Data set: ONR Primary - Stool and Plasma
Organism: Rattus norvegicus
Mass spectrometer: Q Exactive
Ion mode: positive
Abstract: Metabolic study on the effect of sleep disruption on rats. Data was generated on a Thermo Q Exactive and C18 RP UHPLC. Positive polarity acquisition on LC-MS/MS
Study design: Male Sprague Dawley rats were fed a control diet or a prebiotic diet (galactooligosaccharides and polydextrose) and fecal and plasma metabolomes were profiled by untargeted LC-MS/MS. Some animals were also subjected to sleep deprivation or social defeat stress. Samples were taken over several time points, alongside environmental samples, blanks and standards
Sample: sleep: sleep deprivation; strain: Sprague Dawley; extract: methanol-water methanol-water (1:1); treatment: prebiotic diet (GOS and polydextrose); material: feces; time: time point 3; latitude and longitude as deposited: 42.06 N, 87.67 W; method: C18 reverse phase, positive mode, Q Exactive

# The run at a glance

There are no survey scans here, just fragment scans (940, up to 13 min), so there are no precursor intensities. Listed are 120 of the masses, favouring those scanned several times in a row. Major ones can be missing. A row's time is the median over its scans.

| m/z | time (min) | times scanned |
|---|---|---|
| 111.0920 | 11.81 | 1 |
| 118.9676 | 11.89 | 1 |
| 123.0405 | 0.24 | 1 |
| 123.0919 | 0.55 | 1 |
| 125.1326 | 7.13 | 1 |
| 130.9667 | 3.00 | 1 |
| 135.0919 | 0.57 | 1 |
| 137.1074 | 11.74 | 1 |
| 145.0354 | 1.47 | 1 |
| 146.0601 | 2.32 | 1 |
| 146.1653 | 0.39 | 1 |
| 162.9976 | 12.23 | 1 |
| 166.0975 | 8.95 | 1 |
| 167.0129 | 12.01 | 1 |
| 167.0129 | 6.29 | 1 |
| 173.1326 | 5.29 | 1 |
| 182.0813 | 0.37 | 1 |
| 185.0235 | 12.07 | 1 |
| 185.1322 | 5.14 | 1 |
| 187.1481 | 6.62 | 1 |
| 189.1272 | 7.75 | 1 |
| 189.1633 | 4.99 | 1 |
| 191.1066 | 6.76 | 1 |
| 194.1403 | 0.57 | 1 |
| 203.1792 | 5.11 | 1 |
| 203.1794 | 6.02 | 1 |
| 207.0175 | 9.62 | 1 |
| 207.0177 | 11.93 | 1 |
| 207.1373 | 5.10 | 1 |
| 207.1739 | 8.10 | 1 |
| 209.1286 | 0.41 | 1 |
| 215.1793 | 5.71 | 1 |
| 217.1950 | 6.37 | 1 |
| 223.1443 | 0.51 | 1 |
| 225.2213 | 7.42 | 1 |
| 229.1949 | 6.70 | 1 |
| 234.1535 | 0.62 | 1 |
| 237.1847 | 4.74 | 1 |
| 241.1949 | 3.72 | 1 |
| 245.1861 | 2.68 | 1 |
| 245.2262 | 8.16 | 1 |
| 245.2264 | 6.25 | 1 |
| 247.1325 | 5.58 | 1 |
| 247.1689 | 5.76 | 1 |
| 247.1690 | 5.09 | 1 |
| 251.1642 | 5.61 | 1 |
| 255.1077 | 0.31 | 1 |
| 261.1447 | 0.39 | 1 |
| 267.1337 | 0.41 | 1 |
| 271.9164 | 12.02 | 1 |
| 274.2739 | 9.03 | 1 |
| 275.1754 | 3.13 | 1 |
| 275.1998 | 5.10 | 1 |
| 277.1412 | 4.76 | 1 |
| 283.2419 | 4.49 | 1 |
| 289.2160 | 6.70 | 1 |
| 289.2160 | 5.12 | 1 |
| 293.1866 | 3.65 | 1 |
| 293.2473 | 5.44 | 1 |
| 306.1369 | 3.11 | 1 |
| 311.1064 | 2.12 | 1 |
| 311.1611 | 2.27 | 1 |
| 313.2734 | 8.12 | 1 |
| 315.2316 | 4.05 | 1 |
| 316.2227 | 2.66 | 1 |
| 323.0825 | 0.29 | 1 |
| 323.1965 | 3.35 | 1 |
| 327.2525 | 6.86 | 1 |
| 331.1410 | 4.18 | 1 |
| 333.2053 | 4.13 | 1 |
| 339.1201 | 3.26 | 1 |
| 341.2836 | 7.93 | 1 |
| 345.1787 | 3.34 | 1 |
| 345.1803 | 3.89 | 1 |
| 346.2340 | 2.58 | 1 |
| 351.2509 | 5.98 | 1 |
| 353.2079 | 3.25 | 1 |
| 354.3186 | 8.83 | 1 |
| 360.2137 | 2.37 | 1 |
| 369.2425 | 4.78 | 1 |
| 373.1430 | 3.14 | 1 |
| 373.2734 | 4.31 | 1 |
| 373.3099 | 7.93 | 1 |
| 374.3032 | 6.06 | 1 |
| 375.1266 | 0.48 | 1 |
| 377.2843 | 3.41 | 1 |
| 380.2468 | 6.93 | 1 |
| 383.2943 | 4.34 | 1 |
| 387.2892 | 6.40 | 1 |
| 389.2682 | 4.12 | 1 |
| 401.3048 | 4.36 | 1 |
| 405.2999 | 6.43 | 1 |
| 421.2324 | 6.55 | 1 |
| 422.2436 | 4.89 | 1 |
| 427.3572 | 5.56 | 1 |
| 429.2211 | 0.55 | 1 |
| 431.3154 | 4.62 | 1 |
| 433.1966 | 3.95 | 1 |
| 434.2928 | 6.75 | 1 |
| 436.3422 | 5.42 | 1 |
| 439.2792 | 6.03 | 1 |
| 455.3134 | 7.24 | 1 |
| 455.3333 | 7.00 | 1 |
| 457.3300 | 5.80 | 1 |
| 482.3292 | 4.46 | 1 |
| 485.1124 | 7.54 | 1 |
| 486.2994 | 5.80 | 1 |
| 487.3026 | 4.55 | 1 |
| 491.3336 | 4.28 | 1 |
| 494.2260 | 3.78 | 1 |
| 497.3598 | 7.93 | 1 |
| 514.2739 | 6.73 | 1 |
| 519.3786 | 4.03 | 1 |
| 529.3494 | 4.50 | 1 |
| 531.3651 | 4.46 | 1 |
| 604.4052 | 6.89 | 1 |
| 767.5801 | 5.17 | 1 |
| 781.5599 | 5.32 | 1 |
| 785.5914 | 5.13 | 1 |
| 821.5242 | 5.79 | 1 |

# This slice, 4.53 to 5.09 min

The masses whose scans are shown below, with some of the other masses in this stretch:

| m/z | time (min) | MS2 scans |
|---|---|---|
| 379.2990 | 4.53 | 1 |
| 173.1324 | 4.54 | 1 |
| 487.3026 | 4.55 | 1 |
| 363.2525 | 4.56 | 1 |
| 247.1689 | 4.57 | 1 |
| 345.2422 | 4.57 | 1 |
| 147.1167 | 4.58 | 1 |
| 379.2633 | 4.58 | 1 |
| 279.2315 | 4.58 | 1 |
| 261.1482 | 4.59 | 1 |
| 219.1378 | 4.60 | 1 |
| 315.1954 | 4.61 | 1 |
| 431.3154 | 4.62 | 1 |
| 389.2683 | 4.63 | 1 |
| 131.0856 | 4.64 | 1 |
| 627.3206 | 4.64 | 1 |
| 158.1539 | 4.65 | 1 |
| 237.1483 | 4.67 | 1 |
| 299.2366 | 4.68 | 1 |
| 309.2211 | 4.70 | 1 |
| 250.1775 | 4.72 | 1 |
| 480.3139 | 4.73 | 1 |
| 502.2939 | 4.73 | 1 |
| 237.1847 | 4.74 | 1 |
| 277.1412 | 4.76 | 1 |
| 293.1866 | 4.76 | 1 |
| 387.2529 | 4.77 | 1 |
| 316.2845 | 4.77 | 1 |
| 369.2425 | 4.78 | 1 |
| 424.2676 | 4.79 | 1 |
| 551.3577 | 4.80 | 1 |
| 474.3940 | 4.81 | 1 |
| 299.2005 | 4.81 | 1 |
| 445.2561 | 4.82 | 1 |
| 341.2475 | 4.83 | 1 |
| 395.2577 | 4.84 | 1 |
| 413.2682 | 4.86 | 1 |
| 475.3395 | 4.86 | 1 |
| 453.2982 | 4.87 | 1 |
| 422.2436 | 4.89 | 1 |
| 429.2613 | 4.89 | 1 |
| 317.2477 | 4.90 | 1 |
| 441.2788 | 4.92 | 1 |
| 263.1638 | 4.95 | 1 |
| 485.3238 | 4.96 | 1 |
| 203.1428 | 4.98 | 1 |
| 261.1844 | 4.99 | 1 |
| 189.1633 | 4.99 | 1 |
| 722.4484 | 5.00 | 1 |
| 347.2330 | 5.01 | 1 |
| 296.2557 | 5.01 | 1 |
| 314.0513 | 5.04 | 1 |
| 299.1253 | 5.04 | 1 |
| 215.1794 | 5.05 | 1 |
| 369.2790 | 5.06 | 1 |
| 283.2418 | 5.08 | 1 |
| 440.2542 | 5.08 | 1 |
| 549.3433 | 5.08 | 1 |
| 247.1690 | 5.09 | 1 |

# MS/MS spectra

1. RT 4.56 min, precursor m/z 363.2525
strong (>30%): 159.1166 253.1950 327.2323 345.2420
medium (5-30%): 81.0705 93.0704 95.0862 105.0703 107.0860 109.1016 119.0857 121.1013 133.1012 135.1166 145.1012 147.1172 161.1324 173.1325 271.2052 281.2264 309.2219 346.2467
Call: Level 3: related to the [M+H]+ ion of Digitoxigenin, CC12CCC(O)CC1CCC1C2CCC2(C)C(C3=CC(=O)OC3)CCC12O, with -C (-12.0000 Da). So [M+H]+ of C22H34O4. The formula is firmer than the structure.
Peak assignments:
- 345.2420 C22H33O3+ loss of H2O
- 327.2323 C22H31O2+ loss of 2 H2O
- 309.2219 C22H29O+ loss of 3 H2O
- 281.2264 C21H29+
- 173.1325 C13H17+ loss of C9H18O4
- 161.1324 C12H17+
- 159.1166 C12H15+
- 147.1172 C11H15+
- 145.1012 C11H13+
- 135.1166 C10H15+
- 133.1012 C10H13+
- 121.1013 C9H13+
- 119.0857 C9H11+
- 109.1016 C8H13+
- 107.0860 C8H11+
- 105.0703 C8H9+
- 95.0862 C7H11+
- 93.0704 C7H9+
- 81.0705 C6H9+

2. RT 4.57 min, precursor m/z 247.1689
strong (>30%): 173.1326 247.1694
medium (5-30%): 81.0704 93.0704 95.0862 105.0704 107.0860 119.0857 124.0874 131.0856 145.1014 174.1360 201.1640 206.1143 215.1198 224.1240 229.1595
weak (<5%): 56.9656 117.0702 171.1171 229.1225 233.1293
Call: Composition C16H23O2+; not identified further.
Peak assignments:
- 247.1694 C16H23O2+ precursor
- 229.1595 C16H21O+ loss of H2O
- 201.1640 C15H21+ loss of CH2O2
- 173.1326 C13H17+ loss of C3H6O2
- 171.1171 C13H15+ loss of C3H8O2
- 145.1014 C11H13+ loss of C5H10O2
- 131.0856 C10H11+ loss of C6H12O2
- 119.0857 C9H11+ loss of C7H12O2
- 107.0860 C8H11+ loss of C8H12O2
- 105.0704 C8H9+ loss of C8H14O2
- 95.0862 C7H11+ loss of C9H12O2
- 93.0704 C7H9+ loss of C9H14O2
- 81.0704 C6H9+ loss of C10H14O2

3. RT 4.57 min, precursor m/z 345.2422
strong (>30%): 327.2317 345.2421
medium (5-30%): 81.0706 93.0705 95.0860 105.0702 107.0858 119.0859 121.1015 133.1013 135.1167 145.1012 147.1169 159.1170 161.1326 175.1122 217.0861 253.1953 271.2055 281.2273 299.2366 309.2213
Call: Elutes with scan 1, and the two masses fit one molecule, C22H34O4, as [M+H]+ there and [M+H-H2O]+ here. So this ion is probably C22H33O3+.
Peak assignments:
- 345.2421 C22H33O3+ precursor
- 327.2317 C22H31O2+ loss of H2O
- 309.2213 C22H29O+ loss of 2 H2O
- 299.2366 C21H31O+ loss of CH2O2
- 281.2273 C21H29+ loss of CH2O2 + H2O
- 271.2055 C19H27O+ loss of C3H6O2
- 253.1953 C19H25+ loss of C3H8O3
- 217.0861 C13H13O3+ loss of C9H20
- 175.1122 C12H15O+ loss of C10H18O2
- 161.1326 C12H17+ loss of C10H16O3
- 159.1170 C12H15+ loss of C10H18O3
- 147.1169 C11H15+ loss of C11H18O3
- 145.1012 C11H13+
- 135.1167 C10H15+
- 133.1013 C10H13+
- 121.1015 C9H13+
- 119.0859 C9H11+
- 107.0858 C8H11+
- 105.0702 C8H9+
- 95.0860 C7H11+
- 93.0705 C7H9+
- 81.0706 C6H9+

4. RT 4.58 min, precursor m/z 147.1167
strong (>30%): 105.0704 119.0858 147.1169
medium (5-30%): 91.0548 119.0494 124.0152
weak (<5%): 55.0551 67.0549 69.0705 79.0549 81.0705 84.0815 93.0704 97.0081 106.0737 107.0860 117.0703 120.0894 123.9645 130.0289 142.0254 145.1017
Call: Composition C11H15+; not identified further.
Peak assignments:
- 147.1169 C11H15+ precursor
- 119.0858 C9H11+ loss of C2H4
- 117.0703 C9H9+ loss of C2H6
- 105.0704 C8H9+ loss of C3H6
- 93.0704 C7H9+ loss of C4H6
- 91.0548 C7H7+ loss of C4H8
- 81.0705 C6H9+ loss of C5H6
- 79.0549 C6H7+ loss of C5H8
- 67.0549 C5H7+ loss of C6H8
- 55.0551 C4H7+ loss of C7H8

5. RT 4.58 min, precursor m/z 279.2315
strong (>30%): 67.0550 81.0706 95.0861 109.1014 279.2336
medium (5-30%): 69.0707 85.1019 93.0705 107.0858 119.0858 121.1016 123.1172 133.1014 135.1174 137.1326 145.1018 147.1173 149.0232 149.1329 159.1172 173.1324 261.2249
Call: Composition C18H31O2+; not identified further. Likely class: Fatty Acyls.
Peak assignments:
- 279.2336 C18H31O2+ precursor
- 149.1329 C11H17+ loss of C7H14O2
- 147.1173 C11H15+ loss of C7H16O2
- 145.1018 C11H13+
- 137.1326 C10H17+ loss of C8H14O2
- 135.1174 C10H15+ loss of C8H16O2
- 133.1014 C10H13+ loss of C8H18O2
- 123.1172 C9H15+ loss of C9H16O2
- 121.1016 C9H13+ loss of C9H18O2
- 119.0858 C9H11+ loss of C9H20O2
- 109.1014 C8H13+ loss of C10H18O2
- 107.0858 C8H11+ loss of C10H20O2
- 95.0861 C7H11+ loss of C11H20O2
- 93.0705 C7H9+ loss of C11H22O2
- 85.1019 C6H13+ loss of C12H18O2
- 81.0706 C6H9+ loss of C12H22O2
- 69.0707 C5H9+
- 67.0550 C5H7+

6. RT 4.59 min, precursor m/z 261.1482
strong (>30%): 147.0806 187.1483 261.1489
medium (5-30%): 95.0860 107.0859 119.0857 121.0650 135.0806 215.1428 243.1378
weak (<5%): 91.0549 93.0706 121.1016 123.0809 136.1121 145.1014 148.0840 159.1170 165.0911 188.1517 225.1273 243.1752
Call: Composition C16H21O3+; not identified further.
Peak assignments:
- 261.1489 C16H21O3+ precursor
- 243.1378 C16H19O2+ loss of H2O
- 225.1273 C16H17O+ loss of 2 H2O
- 215.1428 C15H19O+ loss of CH2O2
- 187.1483 C14H19+ loss of C2H2O3
- 147.0806 C10H11O+ loss of C6H10O2
- 145.1014 C11H13+ loss of C5H8O3
- 135.0806 C9H11O+ loss of C7H10O2
- 123.0809 C8H11O+ loss of C8H10O2
- 121.0650 C8H9O+ loss of C8H12O2
- 119.0857 C9H11+ loss of C7H10O3
- 107.0859 C8H11+ loss of C8H10O3
- 95.0860 C7H11+ loss of C9H10O3

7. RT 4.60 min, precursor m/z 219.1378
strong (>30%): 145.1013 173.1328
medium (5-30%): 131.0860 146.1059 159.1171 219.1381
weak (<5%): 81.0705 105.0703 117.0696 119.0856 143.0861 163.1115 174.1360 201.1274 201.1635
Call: Composition C14H19O2+; not identified further.
Peak assignments:
- 219.1381 C14H19O2+ precursor
- 173.1328 C13H17+ loss of CH2O2
- 159.1171 C12H15+ loss of C2H4O2
- 145.1013 C11H13+ loss of C3H6O2
- 131.0860 C10H11+ loss of C4H8O2
- 105.0703 C8H9+ loss of C6H10O2

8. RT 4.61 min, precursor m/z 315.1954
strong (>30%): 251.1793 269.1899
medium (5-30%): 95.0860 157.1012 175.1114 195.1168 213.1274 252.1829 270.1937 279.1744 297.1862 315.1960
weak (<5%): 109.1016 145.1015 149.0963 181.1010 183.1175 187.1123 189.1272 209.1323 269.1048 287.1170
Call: Composition C20H27O3+; not identified further.
Peak assignments:
- 315.1960 C20H27O3+ precursor
- 297.1862 C20H25O2+ loss of H2O
- 279.1744 C20H23O+ loss of 2 H2O
- 269.1899 C19H25O+ loss of CH2O2
- 251.1793 C19H23+ loss of CH2O2 + H2O
- 213.1274 C15H17O+ loss of C5H10O2
- 195.1168 C15H15+ loss of C5H12O3
- 189.1272 C13H17O+ loss of C7H10O2
- 183.1175 C14H15+ loss of C6H12O3
- 175.1114 C12H15O+ loss of C8H12O2
- 157.1012 C12H13+ loss of C8H14O3
- 95.0860 C7H11+

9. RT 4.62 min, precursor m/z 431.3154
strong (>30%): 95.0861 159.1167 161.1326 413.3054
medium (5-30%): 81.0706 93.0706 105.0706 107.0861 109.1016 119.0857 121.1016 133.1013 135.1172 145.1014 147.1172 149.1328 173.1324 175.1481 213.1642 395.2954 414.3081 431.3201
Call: Composition C27H43O4+; not identified further.
Peak assignments:
- 431.3201 C27H43O4+ precursor
- 413.3054 C27H41O3+ loss of H2O
- 395.2954 C27H39O2+ loss of 2 H2O
- 213.1642 C16H21+
- 175.1481 C13H19+
- 173.1324 C13H17+
- 161.1326 C12H17+
- 159.1167 C12H15+
- 149.1328 C11H17+
- 147.1172 C11H15+
- 145.1014 C11H13+
- 135.1172 C10H15+
- 133.1013 C10H13+
- 121.1016 C9H13+
- 119.0857 C9H11+
- 109.1016 C8H13+
- 107.0861 C8H11+
- 105.0706 C8H9+
- 95.0861 C7H11+
- 93.0706 C7H9+
- 81.0706 C6H9+

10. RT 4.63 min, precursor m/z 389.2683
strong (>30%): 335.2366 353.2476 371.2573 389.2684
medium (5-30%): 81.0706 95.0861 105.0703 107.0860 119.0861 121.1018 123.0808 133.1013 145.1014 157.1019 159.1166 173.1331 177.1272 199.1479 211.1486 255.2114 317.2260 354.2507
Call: C24H37O4+; most likely C24H40O6 as [M+H-2H2O]+. No structure assigned.
Peak assignments:
- 389.2684 C24H37O4+ precursor
- 353.2476 C24H33O2+ loss of 2 H2O
- 335.2366 C24H31O+ loss of 3 H2O
- 317.2260 C24H29+
- 255.2114 C19H27+ loss of C5H10O4
- 211.1486 C16H19+ loss of C8H18O4
- 199.1479 C15H19+ loss of C9H18O4
- 177.1272 C12H17O+
- 173.1331 C13H17+
- 159.1166 C12H15+
- 157.1019 C12H13+
- 145.1014 C11H13+
- 133.1013 C10H13+
- 123.0808 C8H11O+
- 121.1018 C9H13+
- 119.0861 C9H11+
- 107.0860 C8H11+
- 105.0703 C8H9+
- 95.0861 C7H11+
- 81.0706 C6H9+
Chance of each structure:
- 11% 3beta,7alpha,12alpha-Trihydroxychol-5-en-24-oic Acid, CC(CCC(=O)O)C1CCC2C3C(O)C=C4CC(O)CCC4(C)C3CC(O)C12C as [M+H-H2O]+
- 5% CC(CCC(=O)O)C1CCC2C3C(O)C(O)C4CC(O)CCC4(C)C3CC(O)C12C as [M+H-2H2O]+
- 4% CC(CCC(=O)O)C1CCC2C3C(=O)C(O)C4CC(O)CCC4(C)C3CCC12C as [M+H-H2O]+
- 80% other

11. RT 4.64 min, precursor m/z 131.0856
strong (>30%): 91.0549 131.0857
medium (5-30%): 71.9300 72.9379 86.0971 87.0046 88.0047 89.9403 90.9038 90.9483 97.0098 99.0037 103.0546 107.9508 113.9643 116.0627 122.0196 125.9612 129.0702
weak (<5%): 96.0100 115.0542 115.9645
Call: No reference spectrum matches. No formula scored well. Mass differences fit C2H4 to 103.0546. Fragments with one fitting formula: 129.0702 C10H9+, 115.0542 C9H7+, 103.0546 C8H7+, 91.0549 C7H7+. Often a marker: 91.0549 (benzyl or tropylium); isomers are possible.

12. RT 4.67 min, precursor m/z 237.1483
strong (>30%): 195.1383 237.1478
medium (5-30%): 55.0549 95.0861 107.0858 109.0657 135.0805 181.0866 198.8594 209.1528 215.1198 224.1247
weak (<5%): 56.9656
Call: Composition C14H21O3+; not identified further.
Peak assignments:
- 237.1478 C14H21O3+ precursor
- 195.1383 C12H19O2+ loss of C2H2O
- 181.0866 C10H13O3+ loss of C4H8
- 135.0805 C9H11O+ loss of C5H10O2
- 109.0657 C7H9O+ loss of C7H12O2
- 107.0858 C8H11+ loss of C6H10O3
- 95.0861 C7H11+ loss of C7H10O3
- 55.0549 C4H7+ loss of C10H14O3

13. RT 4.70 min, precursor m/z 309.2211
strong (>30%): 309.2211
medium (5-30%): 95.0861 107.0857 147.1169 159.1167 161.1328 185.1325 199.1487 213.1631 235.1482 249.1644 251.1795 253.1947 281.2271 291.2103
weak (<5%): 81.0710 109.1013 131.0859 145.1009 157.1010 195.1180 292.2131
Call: Composition C22H29O+; not identified further.
Peak assignments:
- 309.2211 C22H29O+ precursor
- 281.2271 C21H29+ loss of CO
- 251.1795 C19H23+ loss of C3H6O
- 249.1644 C19H21+ loss of C3H8O
- 235.1482 C18H19+ loss of C4H10O
- 199.1487 C15H19+ loss of C7H10O
- 195.1180 C15H15+ loss of C7H14O
- 185.1325 C14H17+ loss of C8H12O
- 161.1328 C12H17+ loss of C10H12O
- 159.1167 C12H15+ loss of C10H14O
- 157.1010 C12H13+ loss of C10H16O
- 147.1169 C11H15+ loss of C11H14O
- 145.1009 C11H13+ loss of C11H16O
- 131.0859 C10H11+ loss of C12H18O
- 109.1013 C8H13+
- 107.0857 C8H11+
- 95.0861 C7H11+
- 81.0710 C6H9+

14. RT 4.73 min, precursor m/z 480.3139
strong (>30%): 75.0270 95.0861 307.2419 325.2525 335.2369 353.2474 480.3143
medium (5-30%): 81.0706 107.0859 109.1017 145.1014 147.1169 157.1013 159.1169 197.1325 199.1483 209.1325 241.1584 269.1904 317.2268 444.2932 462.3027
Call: Composition C27H46NO4S+; not identified further.
Peak assignments:
- 480.3143 C27H46NO4S+ precursor
- 444.2932 C27H42NO2S+ loss of 2 H2O
- 353.2474 C24H33O2+
- 335.2369 C24H31O+
- 325.2525 C23H33O+
- 317.2268 C24H29+
- 269.1904 C19H25O+
- 241.1584 C17H21O+
- 209.1325 C16H17+
- 199.1483 C15H19+
- 197.1325 C15H17+
- 159.1169 C12H15+
- 157.1013 C12H13+
- 147.1169 C11H15+
- 145.1014 C11H13+
- 109.1017 C8H13+
- 107.0859 C8H11+
- 95.0861 C7H11+
- 81.0706 C6H9+
- 75.0270 C3H7S+

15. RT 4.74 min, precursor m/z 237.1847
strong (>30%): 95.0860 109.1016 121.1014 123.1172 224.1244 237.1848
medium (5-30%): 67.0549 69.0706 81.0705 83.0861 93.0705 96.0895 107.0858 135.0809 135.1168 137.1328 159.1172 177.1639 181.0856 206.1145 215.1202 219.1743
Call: Composition C15H25O2+; not identified further.
Peak assignments:
- 237.1848 C15H25O2+ precursor
- 219.1743 C15H23O+ loss of H2O
- 177.1639 C13H21+ loss of C2H4O2
- 159.1172 C12H15+
- 137.1328 C10H17+ loss of C5H8O2
- 135.1168 C10H15+ loss of C5H10O2
- 135.0809 C9H11O+ loss of C6H14O
- 123.1172 C9H15+ loss of C6H10O2
- 121.1014 C9H13+ loss of C6H12O2
- 109.1016 C8H13+ loss of C7H12O2
- 107.0858 C8H11+ loss of C7H14O2
- 95.0860 C7H11+ loss of C8H14O2
- 93.0705 C7H9+ loss of C8H16O2
- 83.0861 C6H11+ loss of C9H14O2
- 81.0705 C6H9+ loss of C9H16O2
- 69.0706 C5H9+ loss of C10H16O2
- 67.0549 C5H7+ loss of C10H18O2

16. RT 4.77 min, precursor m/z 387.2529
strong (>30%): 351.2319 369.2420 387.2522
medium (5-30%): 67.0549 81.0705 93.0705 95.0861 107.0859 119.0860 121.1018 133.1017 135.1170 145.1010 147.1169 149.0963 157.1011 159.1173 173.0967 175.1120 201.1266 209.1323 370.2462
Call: Level 3: related to the [M+H-2H2O]+ ion of Muricholic acid, CC(CCC(=O)O)C1CCC2C3C(O)C(O)C4CC(O)CCC4(C)C3CCC12C, with +O -H2 (+13.9793 Da). Ion formula C24H35O4+. The formula is firmer than the structure.
Peak assignments:
- 387.2522 C24H35O4+ precursor
- 369.2420 C24H33O3+ loss of H2O
- 351.2319 C24H31O2+ loss of 2 H2O
- 175.1120 C12H15O+
- 173.0967 C12H13O+
- 159.1173 C12H15+
- 157.1011 C12H13+
- 149.0963 C10H13O+
- 147.1169 C11H15+
- 145.1010 C11H13+
- 135.1170 C10H15+
- 133.1017 C10H13+
- 121.1018 C9H13+
- 119.0860 C9H11+
- 107.0859 C8H11+
- 95.0861 C7H11+
- 93.0705 C7H9+
- 81.0705 C6H9+
- 67.0549 C5H7+

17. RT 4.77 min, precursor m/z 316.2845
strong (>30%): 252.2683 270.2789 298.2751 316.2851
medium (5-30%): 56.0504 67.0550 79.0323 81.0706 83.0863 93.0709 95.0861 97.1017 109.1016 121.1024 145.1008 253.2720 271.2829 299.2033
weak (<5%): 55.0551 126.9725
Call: C18H38NO3+; most likely C18H37NO3 as [M+H]+. No structure assigned.
Peak assignments:
- 316.2851 C18H38NO3+ precursor
- 298.2751 C18H36NO2+ loss of H2O
- 270.2789 C17H36NO+ loss of CH2O2
- 252.2683 C17H34N+ loss of CH2O2 + H2O
- 145.1008 C11H13+
- 121.1024 C9H13+
- 109.1016 C8H13+
- 97.1017 C7H13+
- 95.0861 C7H11+
- 93.0709 C7H9+
- 83.0863 C6H11+
- 81.0706 C6H9+
- 67.0550 C5H7+
- 56.0504 C3H6N+
- 55.0551 C4H7+

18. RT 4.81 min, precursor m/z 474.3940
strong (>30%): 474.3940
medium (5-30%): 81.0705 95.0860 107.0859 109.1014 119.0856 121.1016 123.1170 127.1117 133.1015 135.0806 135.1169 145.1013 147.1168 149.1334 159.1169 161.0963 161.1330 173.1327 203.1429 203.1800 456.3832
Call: Composition C30H52NO3+; not identified further.
Peak assignments:
- 474.3940 C30H52NO3+ precursor
- 456.3832 C30H50NO2+ loss of H2O
- 203.1800 C15H23+
- 203.1429 C14H19O+
- 173.1327 C13H17+
- 161.1330 C12H17+
- 161.0963 C11H13O+
- 159.1169 C12H15+
- 149.1334 C11H17+
- 147.1168 C11H15+
- 145.1013 C11H13+
- 135.1169 C10H15+
- 135.0806 C9H11O+
- 133.1015 C10H13+
- 127.1117 C8H15O+
- 123.1170 C9H15+
- 121.1016 C9H13+
- 119.0856 C9H11+
- 109.1014 C8H13+
- 107.0859 C8H11+
- 95.0860 C7H11+
- 81.0705 C6H9+

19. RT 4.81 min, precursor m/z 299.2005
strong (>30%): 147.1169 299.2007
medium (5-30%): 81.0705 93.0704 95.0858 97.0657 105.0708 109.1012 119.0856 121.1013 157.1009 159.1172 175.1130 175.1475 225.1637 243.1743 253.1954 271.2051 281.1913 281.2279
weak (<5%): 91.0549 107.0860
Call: Composition C20H27O2+; not identified further.
Peak assignments:
- 299.2007 C20H27O2+ precursor
- 281.1913 C20H25O+ loss of H2O
- 253.1954 C19H25+ loss of CH2O2
- 243.1743 C17H23O+ loss of C3H4O
- 225.1637 C17H21+ loss of C3H6O2
- 175.1130 C12H15O+ loss of C8H12O
- 159.1172 C12H15+ loss of C8H12O2
- 157.1009 C12H13+ loss of C8H14O2
- 147.1169 C11H15+ loss of C9H12O2
- 121.1013 C9H13+ loss of C11H14O2
- 119.0856 C9H11+ loss of C11H16O2
- 109.1012 C8H13+ loss of C12H14O2
- 107.0860 C8H11+ loss of C12H16O2
- 105.0708 C8H9+ loss of C12H18O2
- 97.0657 C6H9O+
- 95.0858 C7H11+
- 93.0704 C7H9+
- 91.0549 C7H7+
- 81.0705 C6H9+

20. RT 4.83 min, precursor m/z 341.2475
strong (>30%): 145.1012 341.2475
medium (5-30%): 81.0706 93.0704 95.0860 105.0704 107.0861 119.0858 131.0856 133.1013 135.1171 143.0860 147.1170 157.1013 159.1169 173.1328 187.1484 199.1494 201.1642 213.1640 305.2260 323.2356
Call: C23H33O2+; most likely C23H36O4 as [M+H-2H2O]+. No structure assigned. Likely class: Steroids and steroid derivatives.
Peak assignments:
- 341.2475 C23H33O2+ precursor
- 305.2260 C23H29+ loss of 2 H2O
- 213.1640 C16H21+ loss of C7H12O2
- 201.1642 C15H21+ loss of C8H12O2
- 199.1494 C15H19+ loss of C8H14O2
- 187.1484 C14H19+ loss of C9H14O2
- 173.1328 C13H17+ loss of C10H16O2
- 159.1169 C12H15+ loss of C11H18O2
- 157.1013 C12H13+ loss of C11H20O2
- 147.1170 C11H15+ loss of C12H18O2
- 145.1012 C11H13+ loss of C12H20O2
- 143.0860 C11H11+ loss of C12H22O2
- 135.1171 C10H15+
- 133.1013 C10H13+
- 131.0856 C10H11+
- 119.0858 C9H11+
- 107.0861 C8H11+
- 105.0704 C8H9+
- 95.0860 C7H11+
- 93.0704 C7H9+
- 81.0706 C6H9+
Chance of each structure for C23H36O4 [M+H-2H2O]+:
- 8% CC(CC(=O)O)C1CCC2C3C=CC4CC(O)CCC4(C)C3CC(O)C12C
- 3% CC(CC(=O)O)C1C=CC2C3C(O)CC4CC(O)CCC4(C)C3CCC12C (in silico)
- 89% other

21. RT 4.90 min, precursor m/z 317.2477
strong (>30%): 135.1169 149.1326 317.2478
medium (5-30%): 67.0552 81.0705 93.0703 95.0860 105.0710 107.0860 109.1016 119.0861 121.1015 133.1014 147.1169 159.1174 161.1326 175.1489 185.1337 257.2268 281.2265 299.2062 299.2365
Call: Composition C21H33O2+; not identified further.
Peak assignments:
- 317.2478 C21H33O2+ precursor
- 299.2365 C21H31O+ loss of H2O
- 281.2265 C21H29+ loss of 2 H2O
- 257.2268 C19H29+ loss of C2H4O2
- 185.1337 C14H17+ loss of C7H16O2
- 175.1489 C13H19+ loss of C8H14O2
- 161.1326 C12H17+ loss of C9H16O2
- 159.1174 C12H15+ loss of C9H18O2
- 149.1326 C11H17+ loss of C10H16O2
- 147.1169 C11H15+ loss of C10H18O2
- 135.1169 C10H15+ loss of C11H18O2
- 133.1014 C10H13+ loss of C11H20O2
- 121.1015 C9H13+ loss of C12H20O2
- 119.0861 C9H11+ loss of C12H22O2
- 109.1016 C8H13+
- 107.0860 C8H11+
- 105.0710 C8H9+
- 95.0860 C7H11+
- 93.0703 C7H9+
- 81.0705 C6H9+
- 67.0552 C5H7+

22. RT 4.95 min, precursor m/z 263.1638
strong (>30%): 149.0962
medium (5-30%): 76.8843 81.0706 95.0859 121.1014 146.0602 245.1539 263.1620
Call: Composition C16H23O3+; not identified further.
Peak assignments:
- 263.1620 C16H23O3+ precursor
- 245.1539 C16H21O2+ loss of H2O
- 149.0962 C10H13O+ loss of C6H10O2
- 121.1014 C9H13+ loss of C7H10O3
- 95.0859 C7H11+ loss of C9H12O3
- 81.0706 C6H9+ loss of C10H14O3

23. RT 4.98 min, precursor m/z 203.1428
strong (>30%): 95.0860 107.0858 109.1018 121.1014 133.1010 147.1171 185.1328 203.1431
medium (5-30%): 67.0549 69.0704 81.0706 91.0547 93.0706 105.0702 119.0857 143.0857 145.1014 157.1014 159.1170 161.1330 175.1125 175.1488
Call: Composition C14H19O+; not identified further.
Peak assignments:
- 203.1431 C14H19O+ precursor
- 185.1328 C14H17+ loss of H2O
- 175.1488 C13H19+ loss of CO
- 175.1125 C12H15O+ loss of C2H4
- 161.1330 C12H17+ loss of C2H2O
- 159.1170 C12H15+ loss of C2H4O
- 157.1014 C12H13+ loss of C2H6O
- 147.1171 C11H15+ loss of C3H4O
- 145.1014 C11H13+ loss of C3H6O
- 143.0857 C11H11+ loss of C3H8O
- 133.1010 C10H13+ loss of C4H6O
- 121.1014 C9H13+ loss of C5H6O
- 119.0857 C9H11+ loss of C5H8O
- 109.1018 C8H13+ loss of C6H6O
- 107.0858 C8H11+ loss of C6H8O
- 105.0702 C8H9+ loss of C6H10O
- 95.0860 C7H11+ loss of C7H8O
- 93.0706 C7H9+ loss of C7H10O
- 91.0547 C7H7+ loss of C7H12O
- 81.0706 C6H9+ loss of C8H10O
- 69.0704 C5H9+ loss of C9H10O
- 67.0549 C5H7+ loss of C9H12O

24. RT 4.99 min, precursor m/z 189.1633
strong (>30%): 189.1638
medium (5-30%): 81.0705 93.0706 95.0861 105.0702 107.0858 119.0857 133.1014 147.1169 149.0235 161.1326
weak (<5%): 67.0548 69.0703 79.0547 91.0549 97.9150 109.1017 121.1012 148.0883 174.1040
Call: Composition C14H21+; not identified further.
Peak assignments:
- 189.1638 C14H21+ precursor
- 161.1326 C12H17+ loss of C2H4
- 147.1169 C11H15+ loss of C3H6
- 133.1014 C10H13+ loss of C4H8
- 121.1012 C9H13+ loss of C5H8
- 119.0857 C9H11+ loss of C5H10
- 109.1017 C8H13+ loss of C6H8
- 107.0858 C8H11+ loss of C6H10
- 105.0702 C8H9+ loss of C6H12
- 95.0861 C7H11+ loss of C7H10
- 93.0706 C7H9+ loss of C7H12
- 91.0549 C7H7+ loss of C7H14
- 81.0705 C6H9+ loss of C8H12
- 79.0547 C6H7+ loss of C8H14
- 69.0703 C5H9+ loss of C9H12
- 67.0548 C5H7+ loss of C9H14

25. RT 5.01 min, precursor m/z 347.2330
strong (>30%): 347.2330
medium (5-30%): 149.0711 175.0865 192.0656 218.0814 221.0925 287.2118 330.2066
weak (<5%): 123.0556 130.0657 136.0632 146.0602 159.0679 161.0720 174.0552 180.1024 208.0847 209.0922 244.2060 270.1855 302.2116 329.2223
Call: C20H31N2O3+; most likely C20H30N2O3 as [M+H]+. No structure assigned.
Peak assignments:
- 347.2330 C20H31N2O3+ precursor
- 330.2066 C20H28NO3+ loss of NH3
- 329.2223 C20H29N2O2+ loss of H2O
- 302.2116 C19H28NO2+ loss of CH3NO
- 287.2118 C18H27N2O+ loss of C2H4O2
- 270.1855 C18H24NO+ loss of C2H7NO2
- 244.2060 C17H26N+ loss of C3H5NO3
- 221.0925 C11H13N2O3+ loss of C9H18
- 218.0814 C12H12NO3+ loss of C8H19N
- 209.0922 C10H13N2O3+ loss of C10H18
- 208.0847 C10H12N2O3+•
- 192.0656 C10H10NO3+ loss of C10H21N
- 180.1024 C10H14NO2+ loss of C10H17NO
- 175.0865 C10H11N2O+ loss of C10H20O2
- 174.0552 C10H8NO2+ loss of C10H23NO
- 161.0720 C9H9N2O+ loss of C11H22O2
- 159.0679 C10H9NO+•
- 149.0711 C8H9N2O+ loss of C12H22O2
- 146.0602 C9H8NO+
- 136.0632 C7H8N2O+•
- 130.0657 C9H8N+
- 123.0556 C6H7N2O+

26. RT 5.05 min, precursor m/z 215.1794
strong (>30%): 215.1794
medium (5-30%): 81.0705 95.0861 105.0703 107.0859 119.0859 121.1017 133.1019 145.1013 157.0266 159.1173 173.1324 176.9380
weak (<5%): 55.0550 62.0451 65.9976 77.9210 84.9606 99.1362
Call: Composition C16H23+; not identified further.
Peak assignments:
- 215.1794 C16H23+ precursor
- 173.1324 C13H17+ loss of C3H6
- 159.1173 C12H15+ loss of C4H8
- 145.1013 C11H13+ loss of C5H10
- 133.1019 C10H13+ loss of C6H10
- 121.1017 C9H13+ loss of C7H10
- 119.0859 C9H11+ loss of C7H12
- 107.0859 C8H11+ loss of C8H12
- 105.0703 C8H9+ loss of C8H14
- 95.0861 C7H11+ loss of C9H12
- 81.0705 C6H9+ loss of C10H14
- 55.0550 C4H7+ loss of C12H16

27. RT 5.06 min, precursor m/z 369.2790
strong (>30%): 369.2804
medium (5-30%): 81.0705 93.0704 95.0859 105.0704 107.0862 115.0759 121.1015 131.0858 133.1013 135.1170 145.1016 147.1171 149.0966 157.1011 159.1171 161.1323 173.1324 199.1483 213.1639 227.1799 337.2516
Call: Composition C25H37O2+; not identified further.
Peak assignments:
- 369.2804 C25H37O2+ precursor
- 227.1799 C17H23+ loss of C8H14O2
- 213.1639 C16H21+ loss of C9H16O2
- 199.1483 C15H19+ loss of C10H18O2
- 173.1324 C13H17+ loss of C12H20O2
- 161.1323 C12H17+
- 159.1171 C12H15+
- 157.1011 C12H13+
- 149.0966 C10H13O+
- 147.1171 C11H15+
- 145.1016 C11H13+
- 135.1170 C10H15+
- 133.1013 C10H13+
- 131.0858 C10H11+
- 121.1015 C9H13+
- 115.0759 C6H11O2+
- 107.0862 C8H11+
- 105.0704 C8H9+
- 95.0859 C7H11+
- 93.0704 C7H9+
- 81.0705 C6H9+

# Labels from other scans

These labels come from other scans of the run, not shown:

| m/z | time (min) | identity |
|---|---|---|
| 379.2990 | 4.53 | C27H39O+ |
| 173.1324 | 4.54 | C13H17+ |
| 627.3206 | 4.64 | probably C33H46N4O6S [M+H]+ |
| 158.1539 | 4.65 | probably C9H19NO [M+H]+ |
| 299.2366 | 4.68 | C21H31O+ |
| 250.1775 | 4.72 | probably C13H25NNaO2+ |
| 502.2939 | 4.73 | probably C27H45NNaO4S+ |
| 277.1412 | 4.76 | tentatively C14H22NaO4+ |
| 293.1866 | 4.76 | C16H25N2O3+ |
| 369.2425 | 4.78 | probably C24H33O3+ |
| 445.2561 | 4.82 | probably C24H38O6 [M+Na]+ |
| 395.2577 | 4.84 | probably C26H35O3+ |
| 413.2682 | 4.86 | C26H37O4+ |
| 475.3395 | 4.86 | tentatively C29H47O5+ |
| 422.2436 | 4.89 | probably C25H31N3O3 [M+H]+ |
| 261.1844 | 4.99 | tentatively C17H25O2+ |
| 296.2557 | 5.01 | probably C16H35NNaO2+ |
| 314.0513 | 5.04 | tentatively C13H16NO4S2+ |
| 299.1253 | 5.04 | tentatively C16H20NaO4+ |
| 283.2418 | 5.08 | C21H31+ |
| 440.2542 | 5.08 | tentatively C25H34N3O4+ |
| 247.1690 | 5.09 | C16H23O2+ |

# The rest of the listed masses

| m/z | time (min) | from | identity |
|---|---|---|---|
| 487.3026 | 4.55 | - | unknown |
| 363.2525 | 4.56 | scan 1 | probably C22H34O4 [M+H]+ |
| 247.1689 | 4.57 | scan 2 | C16H23O2+ |
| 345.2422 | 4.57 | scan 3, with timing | probably [M+H-H2O]+ of the molecule that gives 363.2525 (C22H34O4) |
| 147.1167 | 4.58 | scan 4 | C11H15+ |
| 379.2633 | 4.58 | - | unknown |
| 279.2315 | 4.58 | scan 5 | C18H31O2+ |
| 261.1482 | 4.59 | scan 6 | C16H21O3+ |
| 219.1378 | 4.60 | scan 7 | C14H19O2+ |
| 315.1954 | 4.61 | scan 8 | C20H27O3+ |
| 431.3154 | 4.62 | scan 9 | C27H43O4+ |
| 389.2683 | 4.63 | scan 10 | probably C24H40O6 [M+H-2H2O]+ |
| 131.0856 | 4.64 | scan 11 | unknown |
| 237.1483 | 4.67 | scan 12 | C14H21O3+ |
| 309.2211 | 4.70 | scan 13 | C22H29O+ |
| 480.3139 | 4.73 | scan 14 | C27H46NO4S+ |
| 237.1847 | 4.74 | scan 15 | C15H25O2+ |
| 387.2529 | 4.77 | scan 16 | C24H35O4+ |
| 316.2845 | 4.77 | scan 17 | probably C18H37NO3 [M+H]+ |
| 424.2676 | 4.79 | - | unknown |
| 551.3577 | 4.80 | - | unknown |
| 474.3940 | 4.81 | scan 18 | C30H52NO3+ |
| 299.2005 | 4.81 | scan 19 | C20H27O2+ |
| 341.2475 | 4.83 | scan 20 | probably C23H36O4 [M+H-2H2O]+ |
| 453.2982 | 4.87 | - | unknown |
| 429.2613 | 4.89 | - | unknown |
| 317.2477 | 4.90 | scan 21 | C21H33O2+ |
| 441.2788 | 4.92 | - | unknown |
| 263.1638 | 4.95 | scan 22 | C16H23O3+ |
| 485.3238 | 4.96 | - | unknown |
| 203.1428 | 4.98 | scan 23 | C14H19O+ |
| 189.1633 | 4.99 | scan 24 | C14H21+ |
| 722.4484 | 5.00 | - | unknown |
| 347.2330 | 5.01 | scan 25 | probably C20H30N2O3 [M+H]+ |
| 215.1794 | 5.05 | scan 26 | C16H23+ |
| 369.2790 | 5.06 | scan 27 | C25H37O2+ |
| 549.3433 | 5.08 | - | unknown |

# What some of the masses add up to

- At 4.56 min, 2 masses probably come from one molecule, C22H34O4: 363.2525 [M+H]+ and 345.2422 [M+H-H2O]+.